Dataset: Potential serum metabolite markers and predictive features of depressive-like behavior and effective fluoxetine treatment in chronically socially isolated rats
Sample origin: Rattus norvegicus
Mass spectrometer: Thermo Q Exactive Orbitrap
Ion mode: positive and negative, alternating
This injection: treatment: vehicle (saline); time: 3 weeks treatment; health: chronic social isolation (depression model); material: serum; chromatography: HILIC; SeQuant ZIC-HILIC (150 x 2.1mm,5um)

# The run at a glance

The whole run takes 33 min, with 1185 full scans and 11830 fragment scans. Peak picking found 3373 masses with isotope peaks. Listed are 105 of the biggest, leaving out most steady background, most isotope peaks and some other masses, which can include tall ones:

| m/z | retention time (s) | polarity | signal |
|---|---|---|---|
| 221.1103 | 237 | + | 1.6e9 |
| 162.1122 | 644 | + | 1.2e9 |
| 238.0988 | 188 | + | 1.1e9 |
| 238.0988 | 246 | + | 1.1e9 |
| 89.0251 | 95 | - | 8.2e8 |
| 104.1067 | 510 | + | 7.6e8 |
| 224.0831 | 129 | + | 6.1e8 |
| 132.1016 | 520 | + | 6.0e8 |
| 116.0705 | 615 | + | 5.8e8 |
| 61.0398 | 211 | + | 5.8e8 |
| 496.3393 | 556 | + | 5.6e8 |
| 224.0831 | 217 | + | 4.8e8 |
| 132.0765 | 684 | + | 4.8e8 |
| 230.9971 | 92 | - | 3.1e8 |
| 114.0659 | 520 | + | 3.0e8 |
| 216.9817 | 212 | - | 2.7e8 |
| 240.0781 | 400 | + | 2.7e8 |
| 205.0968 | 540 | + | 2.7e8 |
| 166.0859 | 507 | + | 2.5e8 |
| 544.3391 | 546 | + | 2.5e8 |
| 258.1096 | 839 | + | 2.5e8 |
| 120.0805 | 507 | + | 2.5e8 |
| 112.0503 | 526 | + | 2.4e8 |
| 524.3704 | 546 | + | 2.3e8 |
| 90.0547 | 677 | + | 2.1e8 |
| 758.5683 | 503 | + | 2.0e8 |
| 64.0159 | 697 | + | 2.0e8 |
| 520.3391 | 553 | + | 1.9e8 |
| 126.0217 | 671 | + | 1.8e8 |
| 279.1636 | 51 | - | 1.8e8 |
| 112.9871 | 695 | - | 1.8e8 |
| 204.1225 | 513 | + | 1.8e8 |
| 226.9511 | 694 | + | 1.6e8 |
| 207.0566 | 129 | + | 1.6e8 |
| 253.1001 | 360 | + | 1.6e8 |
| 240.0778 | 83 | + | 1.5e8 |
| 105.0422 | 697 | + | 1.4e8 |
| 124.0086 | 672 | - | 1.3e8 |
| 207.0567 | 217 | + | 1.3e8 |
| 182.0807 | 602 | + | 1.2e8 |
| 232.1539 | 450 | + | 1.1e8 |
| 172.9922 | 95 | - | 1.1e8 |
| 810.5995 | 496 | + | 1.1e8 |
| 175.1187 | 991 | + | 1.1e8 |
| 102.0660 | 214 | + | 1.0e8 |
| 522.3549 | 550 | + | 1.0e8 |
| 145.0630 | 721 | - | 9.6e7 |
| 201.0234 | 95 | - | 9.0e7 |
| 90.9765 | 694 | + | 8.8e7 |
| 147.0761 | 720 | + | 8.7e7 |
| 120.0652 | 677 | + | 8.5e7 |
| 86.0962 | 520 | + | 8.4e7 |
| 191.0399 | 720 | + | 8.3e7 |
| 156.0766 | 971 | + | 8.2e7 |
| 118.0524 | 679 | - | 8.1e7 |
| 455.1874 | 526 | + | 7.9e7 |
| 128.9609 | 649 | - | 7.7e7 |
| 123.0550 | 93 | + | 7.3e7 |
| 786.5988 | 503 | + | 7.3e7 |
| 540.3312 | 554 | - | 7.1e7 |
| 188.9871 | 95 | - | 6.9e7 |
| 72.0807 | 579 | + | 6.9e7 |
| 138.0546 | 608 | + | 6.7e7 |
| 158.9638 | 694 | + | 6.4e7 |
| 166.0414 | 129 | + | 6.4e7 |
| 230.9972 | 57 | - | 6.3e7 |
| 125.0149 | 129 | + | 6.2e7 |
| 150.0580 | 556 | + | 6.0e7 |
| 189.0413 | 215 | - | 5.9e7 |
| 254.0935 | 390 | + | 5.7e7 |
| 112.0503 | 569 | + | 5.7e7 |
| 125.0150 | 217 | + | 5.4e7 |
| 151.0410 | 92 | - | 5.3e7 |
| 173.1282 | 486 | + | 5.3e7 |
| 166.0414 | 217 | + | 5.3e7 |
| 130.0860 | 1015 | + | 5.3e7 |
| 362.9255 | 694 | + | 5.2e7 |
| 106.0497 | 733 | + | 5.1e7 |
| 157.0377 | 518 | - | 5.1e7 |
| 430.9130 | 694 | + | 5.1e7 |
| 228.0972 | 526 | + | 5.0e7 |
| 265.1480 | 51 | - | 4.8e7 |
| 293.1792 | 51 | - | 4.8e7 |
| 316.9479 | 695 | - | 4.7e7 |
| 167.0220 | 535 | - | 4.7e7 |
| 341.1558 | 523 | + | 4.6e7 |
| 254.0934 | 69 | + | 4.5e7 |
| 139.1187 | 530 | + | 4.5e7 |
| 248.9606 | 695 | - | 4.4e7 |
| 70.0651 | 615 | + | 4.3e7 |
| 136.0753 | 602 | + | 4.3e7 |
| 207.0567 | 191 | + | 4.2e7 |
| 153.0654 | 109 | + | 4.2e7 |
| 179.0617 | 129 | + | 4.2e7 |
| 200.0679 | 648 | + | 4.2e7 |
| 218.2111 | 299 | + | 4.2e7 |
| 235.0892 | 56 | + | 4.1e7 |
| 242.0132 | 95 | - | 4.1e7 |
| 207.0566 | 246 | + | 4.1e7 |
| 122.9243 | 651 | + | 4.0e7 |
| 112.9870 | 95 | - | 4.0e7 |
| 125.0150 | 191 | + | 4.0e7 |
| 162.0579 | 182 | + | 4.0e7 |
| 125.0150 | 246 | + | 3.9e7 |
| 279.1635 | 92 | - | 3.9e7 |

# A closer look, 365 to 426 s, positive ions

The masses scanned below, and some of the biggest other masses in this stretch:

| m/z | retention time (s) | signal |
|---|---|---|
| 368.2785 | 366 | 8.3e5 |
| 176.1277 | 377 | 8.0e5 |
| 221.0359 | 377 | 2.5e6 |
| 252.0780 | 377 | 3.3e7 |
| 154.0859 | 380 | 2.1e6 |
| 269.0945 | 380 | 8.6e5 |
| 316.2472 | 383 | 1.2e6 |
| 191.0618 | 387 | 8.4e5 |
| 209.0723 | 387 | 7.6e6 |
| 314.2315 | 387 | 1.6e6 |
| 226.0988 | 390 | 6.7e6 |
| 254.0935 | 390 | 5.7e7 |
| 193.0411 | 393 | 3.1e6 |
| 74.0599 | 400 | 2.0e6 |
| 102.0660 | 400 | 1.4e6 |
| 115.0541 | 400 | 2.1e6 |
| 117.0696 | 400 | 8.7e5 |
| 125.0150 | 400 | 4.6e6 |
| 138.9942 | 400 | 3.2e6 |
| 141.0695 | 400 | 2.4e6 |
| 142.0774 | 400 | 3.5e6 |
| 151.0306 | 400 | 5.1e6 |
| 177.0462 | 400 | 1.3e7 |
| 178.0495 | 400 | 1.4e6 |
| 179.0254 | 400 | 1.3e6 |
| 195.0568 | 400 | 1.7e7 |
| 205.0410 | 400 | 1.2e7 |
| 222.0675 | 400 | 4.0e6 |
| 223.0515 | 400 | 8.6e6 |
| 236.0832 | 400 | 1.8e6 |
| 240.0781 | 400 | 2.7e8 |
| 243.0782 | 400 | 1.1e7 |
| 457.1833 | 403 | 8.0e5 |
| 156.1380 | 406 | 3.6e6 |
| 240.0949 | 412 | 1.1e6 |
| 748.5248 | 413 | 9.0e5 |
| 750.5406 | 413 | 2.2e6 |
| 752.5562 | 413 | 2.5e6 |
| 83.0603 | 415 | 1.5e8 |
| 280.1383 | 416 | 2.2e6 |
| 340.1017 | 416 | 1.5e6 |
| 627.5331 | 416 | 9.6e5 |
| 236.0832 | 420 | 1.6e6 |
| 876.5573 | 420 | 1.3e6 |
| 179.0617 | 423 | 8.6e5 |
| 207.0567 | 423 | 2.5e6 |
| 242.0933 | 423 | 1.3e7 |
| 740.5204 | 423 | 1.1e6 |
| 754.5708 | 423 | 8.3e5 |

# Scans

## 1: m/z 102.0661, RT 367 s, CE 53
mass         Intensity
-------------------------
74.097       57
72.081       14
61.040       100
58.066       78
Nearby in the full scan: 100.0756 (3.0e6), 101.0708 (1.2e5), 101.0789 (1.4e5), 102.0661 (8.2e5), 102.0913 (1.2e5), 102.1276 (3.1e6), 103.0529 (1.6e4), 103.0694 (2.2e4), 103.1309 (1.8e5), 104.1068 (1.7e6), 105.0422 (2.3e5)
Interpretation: The ion is C3H8N3O+. The spectrum may be mixed.

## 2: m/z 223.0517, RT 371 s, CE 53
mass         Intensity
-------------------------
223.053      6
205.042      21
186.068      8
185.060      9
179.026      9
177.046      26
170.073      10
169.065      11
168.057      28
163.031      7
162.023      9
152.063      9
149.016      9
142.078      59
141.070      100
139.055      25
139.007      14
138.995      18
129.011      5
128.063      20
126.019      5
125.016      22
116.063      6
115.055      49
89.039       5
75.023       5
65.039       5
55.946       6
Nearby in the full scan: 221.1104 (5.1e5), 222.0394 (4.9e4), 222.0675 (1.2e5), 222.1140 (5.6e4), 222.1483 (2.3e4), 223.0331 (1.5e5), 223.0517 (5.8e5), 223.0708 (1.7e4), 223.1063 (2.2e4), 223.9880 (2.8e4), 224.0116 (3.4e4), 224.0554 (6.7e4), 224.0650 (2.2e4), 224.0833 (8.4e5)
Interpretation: The ion is C12H12ClO2+.
Fragment ions:
65.039 C5H5+ (C7H7ClO2 lost)
89.039 C7H5+ (C5H7ClO2 lost)
115.055 C9H7+ (C3H5ClO2 lost)
125.016 C7H6Cl+ (C5H6O2 lost)
128.063 C10H8+•
129.011 C6H6ClO+ (C6H6O lost)
138.995 C7H4ClO+ (C5H8O lost)
139.055 C11H7+
141.070 C11H9+ (CH3ClO2 lost)
142.078 C11H10+•
149.016 C9H6Cl+ (C3H6O2 lost)
163.031 C10H8Cl+ (C2H4O2 lost)
169.065 C12H9O+
170.073 C12H10O+•
177.046 C11H10Cl+ (CH2O2 lost)
179.026 C10H8ClO+ (C2H4O lost)
205.042 C12H10ClO+ (H2O lost)
223.053 C12H12ClO2+ precursor

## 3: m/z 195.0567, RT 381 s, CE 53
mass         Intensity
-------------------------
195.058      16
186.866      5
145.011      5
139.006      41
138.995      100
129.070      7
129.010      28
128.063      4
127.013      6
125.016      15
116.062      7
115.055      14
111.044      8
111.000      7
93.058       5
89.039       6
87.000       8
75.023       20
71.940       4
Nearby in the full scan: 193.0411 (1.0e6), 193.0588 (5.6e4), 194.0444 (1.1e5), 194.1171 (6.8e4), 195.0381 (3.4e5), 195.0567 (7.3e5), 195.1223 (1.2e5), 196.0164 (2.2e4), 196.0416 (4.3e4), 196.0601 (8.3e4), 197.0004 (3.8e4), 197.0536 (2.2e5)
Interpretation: The ion is C11H12ClO+.
Fragment ions:
87.000 C4H4Cl+ (C7H8O lost)
89.039 C7H5+ (C4H7ClO lost)
111.000 C6H4Cl+ (C5H8O lost)
115.055 C9H7+ (C2H5ClO lost)
125.016 C7H6Cl+ (C4H6O lost)
129.010 C6H6ClO+ (C5H6 lost)
129.070 C10H9+ (CH3ClO lost)
138.995 C7H4ClO+ (C4H8 lost)
195.058 C11H12ClO+ precursor

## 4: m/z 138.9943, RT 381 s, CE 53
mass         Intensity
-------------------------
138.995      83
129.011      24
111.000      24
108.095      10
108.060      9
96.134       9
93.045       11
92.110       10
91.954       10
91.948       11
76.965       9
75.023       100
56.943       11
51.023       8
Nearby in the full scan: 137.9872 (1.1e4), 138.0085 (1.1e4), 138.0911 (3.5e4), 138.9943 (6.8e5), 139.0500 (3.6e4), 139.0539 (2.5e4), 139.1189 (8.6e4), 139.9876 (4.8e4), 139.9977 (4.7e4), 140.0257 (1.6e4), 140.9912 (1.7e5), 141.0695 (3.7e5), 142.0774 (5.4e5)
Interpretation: Comes out with scan 2, whose fragments include this mass, so it may be a piece formed before the scan. From this scan alone: The ion is C7H4ClO+. Possibly formed in the source.
Fragment ions:
51.023 C4H3+ (C3HClO lost)
111.000 C6H4Cl+ (CO lost)
138.995 C7H4ClO+ precursor

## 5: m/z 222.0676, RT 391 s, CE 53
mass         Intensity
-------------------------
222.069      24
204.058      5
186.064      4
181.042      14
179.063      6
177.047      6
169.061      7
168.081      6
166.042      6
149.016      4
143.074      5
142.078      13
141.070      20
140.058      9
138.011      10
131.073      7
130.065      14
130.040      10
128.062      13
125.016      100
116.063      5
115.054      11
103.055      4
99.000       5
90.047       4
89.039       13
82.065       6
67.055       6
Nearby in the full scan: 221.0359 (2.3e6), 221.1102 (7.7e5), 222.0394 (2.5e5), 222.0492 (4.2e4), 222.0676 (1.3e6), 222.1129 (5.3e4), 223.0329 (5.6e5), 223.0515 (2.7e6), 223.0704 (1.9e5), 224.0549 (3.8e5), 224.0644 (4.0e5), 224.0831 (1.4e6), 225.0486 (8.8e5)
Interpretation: The ion is C12H13ClNO+.
Fragment ions:
67.055 C5H7+ (C7H6ClNO lost)
82.065 C5H8N+ (C7H5ClO lost)
89.039 C7H5+ (C5H8ClNO lost)
99.000 C5H4Cl+ (C7H9NO lost)
103.055 C8H7+ (C4H6ClNO lost)
115.054 C9H7+ (C3H6ClNO lost)
125.016 C7H6Cl+ (C5H7NO lost)
128.062 C10H8+•
130.065 C9H8N+ (C3H5ClO lost)
138.011 C7H5ClN+ (C5H8O lost)
141.070 C11H9+ (CH4ClNO lost)
142.078 C11H10+•
166.042 C9H9ClN+ (C3H4O lost)
168.081 C12H10N+
177.047 C11H10Cl+ (CH3NO lost)
179.063 C11H12Cl+ (HNCO lost)
181.042 C10H10ClO+ (C2H3N lost)
204.058 C12H11ClN+ (H2O lost)
222.069 C12H13ClNO+ precursor

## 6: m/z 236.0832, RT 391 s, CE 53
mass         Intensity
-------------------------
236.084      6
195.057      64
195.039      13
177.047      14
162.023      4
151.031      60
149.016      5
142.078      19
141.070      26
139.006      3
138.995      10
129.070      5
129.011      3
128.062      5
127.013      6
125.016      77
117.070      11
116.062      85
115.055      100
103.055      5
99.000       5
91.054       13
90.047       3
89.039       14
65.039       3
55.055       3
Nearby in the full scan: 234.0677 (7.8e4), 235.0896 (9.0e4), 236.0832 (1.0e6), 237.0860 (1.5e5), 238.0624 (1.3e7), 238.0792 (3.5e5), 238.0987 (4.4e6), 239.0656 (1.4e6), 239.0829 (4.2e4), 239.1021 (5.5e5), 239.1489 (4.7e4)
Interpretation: The ion is C13H15ClNO+.
Fragment ions:
89.039 C7H5+ (C6H10ClNO lost)
91.054 C7H7+ (C6H8ClNO lost)
99.000 C5H4Cl+ (C8H11NO lost)
103.055 C8H7+ (C5H8ClNO lost)
115.055 C9H7+ (C4H8ClNO lost)
116.062 C9H8+•
117.070 C9H9+ (C4H6ClNO lost)
125.016 C7H6Cl+ (C6H9NO lost)
129.070 C10H9+ (C3H6ClNO lost)
138.995 C7H4ClO+ (C6H11N lost)
141.070 C11H9+ (C2H6ClNO lost)
142.078 C11H10+•
149.016 C9H6Cl+ (C4H9NO lost)
151.031 C9H8Cl+ (C4H7NO lost)
177.047 C11H10Cl+ (C2H5NO lost)
195.057 C11H12ClO+ (C2H3N lost)
236.084 C13H15ClNO+ precursor

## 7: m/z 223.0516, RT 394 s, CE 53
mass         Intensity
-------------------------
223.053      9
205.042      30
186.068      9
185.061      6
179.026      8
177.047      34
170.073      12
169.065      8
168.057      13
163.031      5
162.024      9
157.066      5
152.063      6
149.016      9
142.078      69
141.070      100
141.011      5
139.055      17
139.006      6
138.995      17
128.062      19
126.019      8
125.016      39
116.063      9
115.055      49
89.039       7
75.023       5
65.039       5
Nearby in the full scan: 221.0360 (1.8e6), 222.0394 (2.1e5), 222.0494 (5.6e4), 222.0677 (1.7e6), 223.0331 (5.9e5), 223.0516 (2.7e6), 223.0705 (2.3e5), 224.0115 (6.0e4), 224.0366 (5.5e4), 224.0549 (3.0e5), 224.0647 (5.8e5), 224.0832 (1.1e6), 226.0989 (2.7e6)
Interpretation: The ion is C12H12ClO2+.
Fragment ions:
65.039 C5H5+ (C7H7ClO2 lost)
89.039 C7H5+ (C5H7ClO2 lost)
115.055 C9H7+ (C3H5ClO2 lost)
125.016 C7H6Cl+ (C5H6O2 lost)
128.062 C10H8+•
138.995 C7H4ClO+ (C5H8O lost)
139.055 C11H7+
141.011 C7H6ClO+ (C5H6O lost)
141.070 C11H9+ (CH3ClO2 lost)
142.078 C11H10+•
149.016 C9H6Cl+ (C3H6O2 lost)
157.066 C11H9O+ (CH3ClO lost)
163.031 C10H8Cl+ (C2H4O2 lost)
169.065 C12H9O+
170.073 C12H10O+•
177.047 C11H10Cl+ (CH2O2 lost)
179.026 C10H8ClO+ (C2H4O lost)
205.042 C12H10ClO+ (H2O lost)
223.053 C12H12ClO2+ precursor

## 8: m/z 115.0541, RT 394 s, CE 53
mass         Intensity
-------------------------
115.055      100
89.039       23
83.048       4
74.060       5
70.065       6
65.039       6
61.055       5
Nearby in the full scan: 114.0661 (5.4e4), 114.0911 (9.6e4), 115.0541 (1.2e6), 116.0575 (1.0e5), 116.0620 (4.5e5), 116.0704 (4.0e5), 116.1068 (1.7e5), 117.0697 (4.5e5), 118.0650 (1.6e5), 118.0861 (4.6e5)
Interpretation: No formula scored well. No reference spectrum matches.

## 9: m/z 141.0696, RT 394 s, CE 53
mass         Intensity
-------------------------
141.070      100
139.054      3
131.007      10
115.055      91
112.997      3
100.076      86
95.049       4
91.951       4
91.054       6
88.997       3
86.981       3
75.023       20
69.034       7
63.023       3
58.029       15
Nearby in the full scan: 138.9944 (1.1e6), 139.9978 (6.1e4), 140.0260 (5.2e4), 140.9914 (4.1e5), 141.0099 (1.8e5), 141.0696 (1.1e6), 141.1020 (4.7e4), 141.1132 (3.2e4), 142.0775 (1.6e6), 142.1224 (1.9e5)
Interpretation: This mass peaks at the same time as that of scan 2, which has this ion among its fragments, so it may be a piece broken off in the ion source. Going by this scan only: The ion is C11H9+. Possibly formed in the source.
Fragment ions:
91.054 C7H7+ (C4H2 lost)
115.055 C9H7+ (C2H2 lost)
141.070 C11H9+ precursor

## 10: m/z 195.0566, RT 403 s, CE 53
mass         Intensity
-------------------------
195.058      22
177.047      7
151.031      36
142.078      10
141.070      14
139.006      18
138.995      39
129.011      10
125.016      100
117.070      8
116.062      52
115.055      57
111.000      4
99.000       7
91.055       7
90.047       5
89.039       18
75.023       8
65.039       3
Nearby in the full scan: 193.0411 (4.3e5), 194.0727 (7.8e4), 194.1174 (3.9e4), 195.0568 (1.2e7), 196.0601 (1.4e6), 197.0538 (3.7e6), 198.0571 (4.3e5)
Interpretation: The ion is C11H12ClO+.
Fragment ions:
89.039 C7H5+ (C4H7ClO lost)
91.055 C7H7+ (C4H5ClO lost)
99.000 C5H4Cl+ (C6H8O lost)
115.055 C9H7+ (C2H5ClO lost)
116.062 C9H8+•
117.070 C9H9+ (C2H3ClO lost)
125.016 C7H6Cl+ (C4H6O lost)
129.011 C6H6ClO+ (C5H6 lost)
138.995 C7H4ClO+ (C4H8 lost)
141.070 C11H9+
142.078 C11H10+•
151.031 C9H8Cl+ (C2H4O lost)
177.047 C11H10Cl+ (H2O lost)
195.058 C11H12ClO+ precursor

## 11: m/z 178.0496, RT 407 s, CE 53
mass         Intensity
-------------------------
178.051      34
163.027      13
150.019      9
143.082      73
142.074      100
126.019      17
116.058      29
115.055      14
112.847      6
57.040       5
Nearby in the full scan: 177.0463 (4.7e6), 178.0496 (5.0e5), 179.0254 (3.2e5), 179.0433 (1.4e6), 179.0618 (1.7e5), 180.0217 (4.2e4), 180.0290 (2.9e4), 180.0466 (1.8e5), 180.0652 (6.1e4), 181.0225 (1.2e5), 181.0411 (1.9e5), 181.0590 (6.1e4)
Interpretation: The ion is C11H10Cl+. What was isolated is the M+1 isotope of that ion.

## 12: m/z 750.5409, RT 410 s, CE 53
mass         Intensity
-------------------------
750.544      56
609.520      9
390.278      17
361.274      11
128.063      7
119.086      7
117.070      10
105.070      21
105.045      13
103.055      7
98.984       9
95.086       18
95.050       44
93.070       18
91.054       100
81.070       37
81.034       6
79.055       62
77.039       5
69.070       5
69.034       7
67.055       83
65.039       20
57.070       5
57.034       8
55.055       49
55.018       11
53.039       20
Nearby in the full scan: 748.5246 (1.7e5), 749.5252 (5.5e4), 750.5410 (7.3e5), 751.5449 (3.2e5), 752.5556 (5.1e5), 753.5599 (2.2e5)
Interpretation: Tentatively the lipid PE O-38:6 (C43H76NO7P, [M+H]+).
Fragment ions:
53.039 C4H5+
55.018 C3H3O+
55.055 C4H7+
57.034 C3H5O+
57.070 C4H9+
65.039 C5H5+
67.055 C5H7+
69.034 C4H5O+
69.070 C5H9+
77.039 C6H5+
79.055 C6H7+
81.034 C5H5O+
81.070 C6H9+
91.054 C7H7+
93.070 C7H9+
95.050 C6H7O+
95.086 C7H11+
98.984 H4O4P+
103.055 C8H7+
105.070 C8H9+
117.070 C9H9+
119.086 C9H11+
361.274 C23H37O3+
390.278 C20H41NO4P+
750.544 C43H77NO7P+ precursor

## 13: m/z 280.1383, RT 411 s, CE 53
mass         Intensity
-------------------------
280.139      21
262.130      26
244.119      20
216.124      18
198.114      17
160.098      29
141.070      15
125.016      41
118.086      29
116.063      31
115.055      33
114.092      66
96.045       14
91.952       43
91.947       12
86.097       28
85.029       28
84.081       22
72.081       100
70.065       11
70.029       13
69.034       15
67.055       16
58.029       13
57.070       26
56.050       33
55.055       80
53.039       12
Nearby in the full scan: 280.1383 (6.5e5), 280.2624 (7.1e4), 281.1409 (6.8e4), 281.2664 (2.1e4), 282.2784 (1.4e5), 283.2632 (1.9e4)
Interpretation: C11H22NO7+; most likely C11H21NO7 as [M+H]+. No structure assigned.
Chance of each structure for C11H21NO7 [M+H]+:
CC(C)C(NC1OC(CO)C(O)C(O)C1O)C(=O)O, p=0.15
CC(C)C(NC(C=O)C(O)C(O)C(O)CO)C(=O)O, p=0.12
Fructosyl valine, CC(C)C(NC1(CO)OC(CO)C(O)C1O)C(=O)O, p=0.04
CC(C)C(N)C(=O)OC(C=O)C(O)C(O)C(O)CO, p=0.03
other, p=0.66
Fragment ions:
53.039 C4H5+
55.055 C4H7+
56.050 C3H6N+
57.070 C4H9+
58.029 C2H4NO+
67.055 C5H7+
69.034 C4H5O+
70.029 C3H4NO+
70.065 C4H8N+
72.081 C4H10N+
84.081 C5H10N+ (C6H12O7 lost)
85.029 C4H5O2+ (C7H17NO5 lost)
86.097 C5H12N+ (C6H10O7 lost)
96.045 C5H6NO+
114.092 C6H12NO+ (C5H10O6 lost)
115.055 C9H7+
116.063 C9H8+•
118.086 C5H12NO2+ (C6H10O5 lost)
160.098 C7H14NO3+ (C4H8O4 lost)
198.114 C10H16NO3+
216.124 C10H18NO4+ (CH2O2 + H2O lost)
244.119 C11H18NO5+ (2 H2O lost)
262.130 C11H20NO6+ (H2O lost)
280.139 C11H22NO7+ precursor

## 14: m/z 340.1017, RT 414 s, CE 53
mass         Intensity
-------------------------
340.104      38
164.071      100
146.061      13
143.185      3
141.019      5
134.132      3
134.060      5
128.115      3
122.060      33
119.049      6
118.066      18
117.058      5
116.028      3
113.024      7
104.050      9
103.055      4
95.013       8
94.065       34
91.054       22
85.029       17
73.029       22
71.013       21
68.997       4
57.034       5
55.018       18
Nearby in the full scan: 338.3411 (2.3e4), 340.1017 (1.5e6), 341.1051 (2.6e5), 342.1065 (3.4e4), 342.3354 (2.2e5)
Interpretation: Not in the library, but it fragments like Acetaminophen glucuronide (CC(=O)Nc1ccc(OC2OC(C(=O)O)C(O)C(O)C2O)cc1) offset by +12.0000 = +C. (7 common, 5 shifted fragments) Formula C15H17NO8, [M+H]+. Treat the relationship as a lead only.
Fragment ions:
55.018 C3H3O+
57.034 C3H5O+
71.013 C3H3O2+
73.029 C3H5O2+
85.029 C4H5O2+
94.065 C6H8N+
95.013 C5H3O2+
104.050 C7H6N+
113.024 C5H5O3+
122.060 C7H8NO+
134.060 C8H8NO+
141.019 C6H5O4+ (C9H13NO4 lost)
146.061 C9H8NO+ (C6H10O7 lost)
164.071 C9H10NO2+ (C6H8O6 lost)
340.104 C15H18NO8+ precursor

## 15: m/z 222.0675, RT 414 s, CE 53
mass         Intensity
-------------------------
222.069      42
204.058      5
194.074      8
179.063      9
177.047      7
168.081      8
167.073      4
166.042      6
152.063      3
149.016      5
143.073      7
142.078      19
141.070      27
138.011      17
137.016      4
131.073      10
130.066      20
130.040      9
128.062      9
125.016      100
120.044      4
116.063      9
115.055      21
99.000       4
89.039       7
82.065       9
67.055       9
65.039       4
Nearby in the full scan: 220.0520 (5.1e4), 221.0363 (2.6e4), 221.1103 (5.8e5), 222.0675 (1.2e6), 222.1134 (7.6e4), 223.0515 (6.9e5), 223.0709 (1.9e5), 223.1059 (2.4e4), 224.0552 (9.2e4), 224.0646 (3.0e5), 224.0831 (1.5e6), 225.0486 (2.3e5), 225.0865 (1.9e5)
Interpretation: The ion is C12H13ClNO+.
Fragment ions:
65.039 C5H5+ (C7H8ClNO lost)
67.055 C5H7+ (C7H6ClNO lost)
82.065 C5H8N+ (C7H5ClO lost)
89.039 C7H5+ (C5H8ClNO lost)
115.055 C9H7+ (C3H6ClNO lost)
125.016 C7H6Cl+ (C5H7NO lost)
130.066 C9H8N+ (C3H5ClO lost)
138.011 C7H5ClN+ (C5H8O lost)
141.070 C11H9+ (CH4ClNO lost)
142.078 C11H10+•
149.016 C9H6Cl+ (C3H7NO lost)
166.042 C9H9ClN+ (C3H4O lost)
168.081 C12H10N+
177.047 C11H10Cl+ (CH3NO lost)
179.063 C11H12Cl+ (HNCO lost)
194.074 C11H13ClN+ (CO lost)
204.058 C12H11ClN+ (H2O lost)
222.069 C12H13ClNO+ precursor

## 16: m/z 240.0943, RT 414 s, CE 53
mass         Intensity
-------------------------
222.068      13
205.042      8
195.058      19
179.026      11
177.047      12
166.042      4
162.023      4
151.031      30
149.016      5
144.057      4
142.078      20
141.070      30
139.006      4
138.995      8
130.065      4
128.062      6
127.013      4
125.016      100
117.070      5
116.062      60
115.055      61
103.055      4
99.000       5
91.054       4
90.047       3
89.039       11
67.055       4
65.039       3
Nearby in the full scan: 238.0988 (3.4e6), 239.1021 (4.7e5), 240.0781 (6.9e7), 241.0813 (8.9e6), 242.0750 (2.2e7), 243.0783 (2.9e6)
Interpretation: No formula scored well. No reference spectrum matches. The spectrum may be mixed.

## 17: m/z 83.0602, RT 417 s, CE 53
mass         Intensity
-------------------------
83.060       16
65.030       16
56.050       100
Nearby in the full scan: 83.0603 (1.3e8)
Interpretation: The ion is C4H7N2+.
Chance of each structure for C4H6N2 [M+H]+:
Fomepizole, Cc1cn[nH]c1, p=0.21
1-Methylimidazole, Cn1ccnc1, p=0.06
other, p=0.73
Fragment ions:
56.050 C3H6N+ (HCN lost)
83.060 C4H7N2+ precursor

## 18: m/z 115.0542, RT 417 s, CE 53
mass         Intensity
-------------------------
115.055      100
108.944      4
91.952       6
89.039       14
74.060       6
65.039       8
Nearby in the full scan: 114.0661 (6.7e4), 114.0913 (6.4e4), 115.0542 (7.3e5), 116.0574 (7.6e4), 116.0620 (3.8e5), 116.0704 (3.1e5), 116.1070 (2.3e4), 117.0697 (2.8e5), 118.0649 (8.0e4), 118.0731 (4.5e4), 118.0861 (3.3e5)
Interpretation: The ion is C9H7+. A better scan would help confirm this.
Fragment ions:
65.039 C5H5+ (C4H2 lost)
89.039 C7H5+ (C2H2 lost)
115.055 C9H7+ precursor

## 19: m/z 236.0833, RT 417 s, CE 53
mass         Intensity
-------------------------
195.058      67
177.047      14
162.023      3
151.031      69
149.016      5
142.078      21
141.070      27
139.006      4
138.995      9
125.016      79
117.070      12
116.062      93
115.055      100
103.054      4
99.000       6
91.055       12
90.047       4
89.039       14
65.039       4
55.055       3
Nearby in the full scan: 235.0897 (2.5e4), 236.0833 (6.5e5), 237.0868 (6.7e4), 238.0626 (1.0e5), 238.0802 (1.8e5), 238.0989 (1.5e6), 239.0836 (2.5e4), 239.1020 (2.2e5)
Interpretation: The ion is C13H15ClNO+.
Fragment ions:
89.039 C7H5+ (C6H10ClNO lost)
91.055 C7H7+ (C6H8ClNO lost)
99.000 C5H4Cl+ (C8H11NO lost)
103.054 C8H7+ (C5H8ClNO lost)
115.055 C9H7+ (C4H8ClNO lost)
116.062 C9H8+•
117.070 C9H9+ (C4H6ClNO lost)
125.016 C7H6Cl+ (C6H9NO lost)
138.995 C7H4ClO+ (C6H11N lost)
141.070 C11H9+ (C2H6ClNO lost)
142.078 C11H10+•
149.016 C9H6Cl+ (C4H9NO lost)
151.031 C9H8Cl+ (C4H7NO lost)
177.047 C11H10Cl+ (C2H5NO lost)
195.058 C11H12ClO+ (C2H3N lost)

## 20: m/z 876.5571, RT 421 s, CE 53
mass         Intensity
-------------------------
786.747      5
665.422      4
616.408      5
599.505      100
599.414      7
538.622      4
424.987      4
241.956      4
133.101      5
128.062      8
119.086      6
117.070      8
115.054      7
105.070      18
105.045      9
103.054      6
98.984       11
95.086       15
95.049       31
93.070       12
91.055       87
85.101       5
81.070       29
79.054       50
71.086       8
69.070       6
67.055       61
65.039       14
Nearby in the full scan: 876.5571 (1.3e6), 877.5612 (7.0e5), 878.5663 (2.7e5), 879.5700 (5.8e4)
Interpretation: Fragments are those of a phosphatidylinositol. Mass fits PI 36:4, C45H79O13P, as [M+NH4]+.
Fragment ions:
65.039 C5H5+
67.055 C5H7+
69.070 C5H9+
71.086 C5H11+
79.054 C6H7+
81.070 C6H9+
85.101 C6H13+
91.055 C7H7+
93.070 C7H9+
95.049 C6H7O+
95.086 C7H11+
98.984 H4O4P+
103.054 C8H7+
105.070 C8H9+
115.054 C9H7+
117.070 C9H9+
119.086 C9H11+
133.101 C10H13+
599.505 C39H67O4+
616.408 C32H58NO10+

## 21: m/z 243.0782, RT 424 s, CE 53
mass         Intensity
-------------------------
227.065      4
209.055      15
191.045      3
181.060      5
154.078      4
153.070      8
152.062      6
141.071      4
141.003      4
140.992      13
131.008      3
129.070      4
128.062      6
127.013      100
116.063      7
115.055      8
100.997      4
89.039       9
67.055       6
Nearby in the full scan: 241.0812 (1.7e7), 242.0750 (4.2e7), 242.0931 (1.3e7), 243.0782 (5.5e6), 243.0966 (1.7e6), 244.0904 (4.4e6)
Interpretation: No formula scored well. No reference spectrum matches.

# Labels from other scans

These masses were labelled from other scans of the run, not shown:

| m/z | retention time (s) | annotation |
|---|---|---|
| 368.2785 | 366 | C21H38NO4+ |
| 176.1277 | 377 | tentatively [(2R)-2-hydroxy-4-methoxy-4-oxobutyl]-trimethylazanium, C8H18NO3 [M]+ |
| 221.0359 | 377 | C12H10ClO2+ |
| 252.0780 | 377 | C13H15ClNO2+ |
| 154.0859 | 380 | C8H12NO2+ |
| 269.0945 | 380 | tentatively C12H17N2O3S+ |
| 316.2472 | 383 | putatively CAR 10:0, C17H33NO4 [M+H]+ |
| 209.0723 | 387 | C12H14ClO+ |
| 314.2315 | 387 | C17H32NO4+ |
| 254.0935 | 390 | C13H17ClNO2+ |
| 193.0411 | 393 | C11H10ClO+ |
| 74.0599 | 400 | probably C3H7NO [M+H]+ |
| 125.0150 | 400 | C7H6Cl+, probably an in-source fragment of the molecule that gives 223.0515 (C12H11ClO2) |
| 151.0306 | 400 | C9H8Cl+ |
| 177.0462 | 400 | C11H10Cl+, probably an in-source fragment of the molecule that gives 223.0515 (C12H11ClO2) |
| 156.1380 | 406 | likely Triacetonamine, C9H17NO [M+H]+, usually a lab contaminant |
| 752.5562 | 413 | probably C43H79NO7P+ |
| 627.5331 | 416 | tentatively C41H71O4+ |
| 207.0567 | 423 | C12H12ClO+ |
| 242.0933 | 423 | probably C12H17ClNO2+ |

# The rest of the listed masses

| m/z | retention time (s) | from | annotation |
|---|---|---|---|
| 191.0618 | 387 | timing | probably [M+H-H2O]+ of the molecule that gives 209.0723 (C12H13ClO) |
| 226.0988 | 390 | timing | probably [M+NH4]+ of the molecule that gives 209.0723 (C12H13ClO) |
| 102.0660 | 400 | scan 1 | probably C3H8N3O+ (the spectrum may be mixed) |
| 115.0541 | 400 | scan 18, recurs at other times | probably C9H7+ (perhaps background, or a peak's tail) |
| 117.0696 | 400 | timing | probably an in-source fragment of the molecule that gives 236.0832 (C13H15ClNO+) |
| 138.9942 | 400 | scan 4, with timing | C7H4ClO+, probably an in-source fragment of the molecule that gives 223.0515 (C12H11ClO2) |
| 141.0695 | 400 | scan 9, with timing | C11H9+, probably an in-source fragment of the molecule that gives 223.0515 (C12H11ClO2) |
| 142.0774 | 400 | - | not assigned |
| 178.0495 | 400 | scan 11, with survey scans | probably an isotope peak of 177.0462 |
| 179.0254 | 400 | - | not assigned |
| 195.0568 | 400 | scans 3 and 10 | C11H12ClO+ |
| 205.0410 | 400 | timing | probably [M+H-H2O]+ of the molecule that gives 223.0515 (C12H11ClO2) |
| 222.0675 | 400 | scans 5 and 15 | C12H13ClNO+ |
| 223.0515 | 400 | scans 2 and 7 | C12H12ClO2+, which with 240.0781, 205.0410, 125.0150, 138.9942, 141.0695 and 177.0462 fits [M+H]+ of C12H11ClO2 |
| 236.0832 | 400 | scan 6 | C13H15ClNO+ |
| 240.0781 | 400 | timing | probably [M+NH4]+ of the molecule that gives 223.0515 (C12H11ClO2) |
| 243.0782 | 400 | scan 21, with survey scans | probably an isotope peak of 240.0781 |
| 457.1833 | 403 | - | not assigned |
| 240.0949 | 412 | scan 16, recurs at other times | not assigned (perhaps background, or a peak's tail) |
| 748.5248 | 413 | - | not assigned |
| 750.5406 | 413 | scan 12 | tentatively PE O-38:6, C43H76NO7P [M+H]+ |
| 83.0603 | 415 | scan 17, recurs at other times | C4H7N2+ (perhaps background, or a peak's tail) |
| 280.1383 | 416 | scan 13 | probably C11H21NO7 [M+H]+ |
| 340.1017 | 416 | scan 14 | probably C15H17NO8 [M+H]+ |
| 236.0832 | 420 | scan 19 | C13H15ClNO+ |
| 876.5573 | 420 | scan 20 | PI 36:4, C45H79O13P [M+NH4]+ |
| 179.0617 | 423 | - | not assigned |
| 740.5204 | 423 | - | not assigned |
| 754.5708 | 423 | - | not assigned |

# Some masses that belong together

- At 387 s, 3 masses probably come from one molecule, C12H13ClO: 209.0723 [M+H]+, 226.0988 [M+NH4]+ and 191.0618 [M+H-H2O]+.
- At 400 s, 7 masses probably come from one molecule, C12H11ClO2: 223.0515 [M+H]+, 240.0781 [M+NH4]+, 205.0410 [M+H-H2O]+, 125.0150 fragment, 138.9942 fragment, 141.0695 fragment and 177.0462 fragment.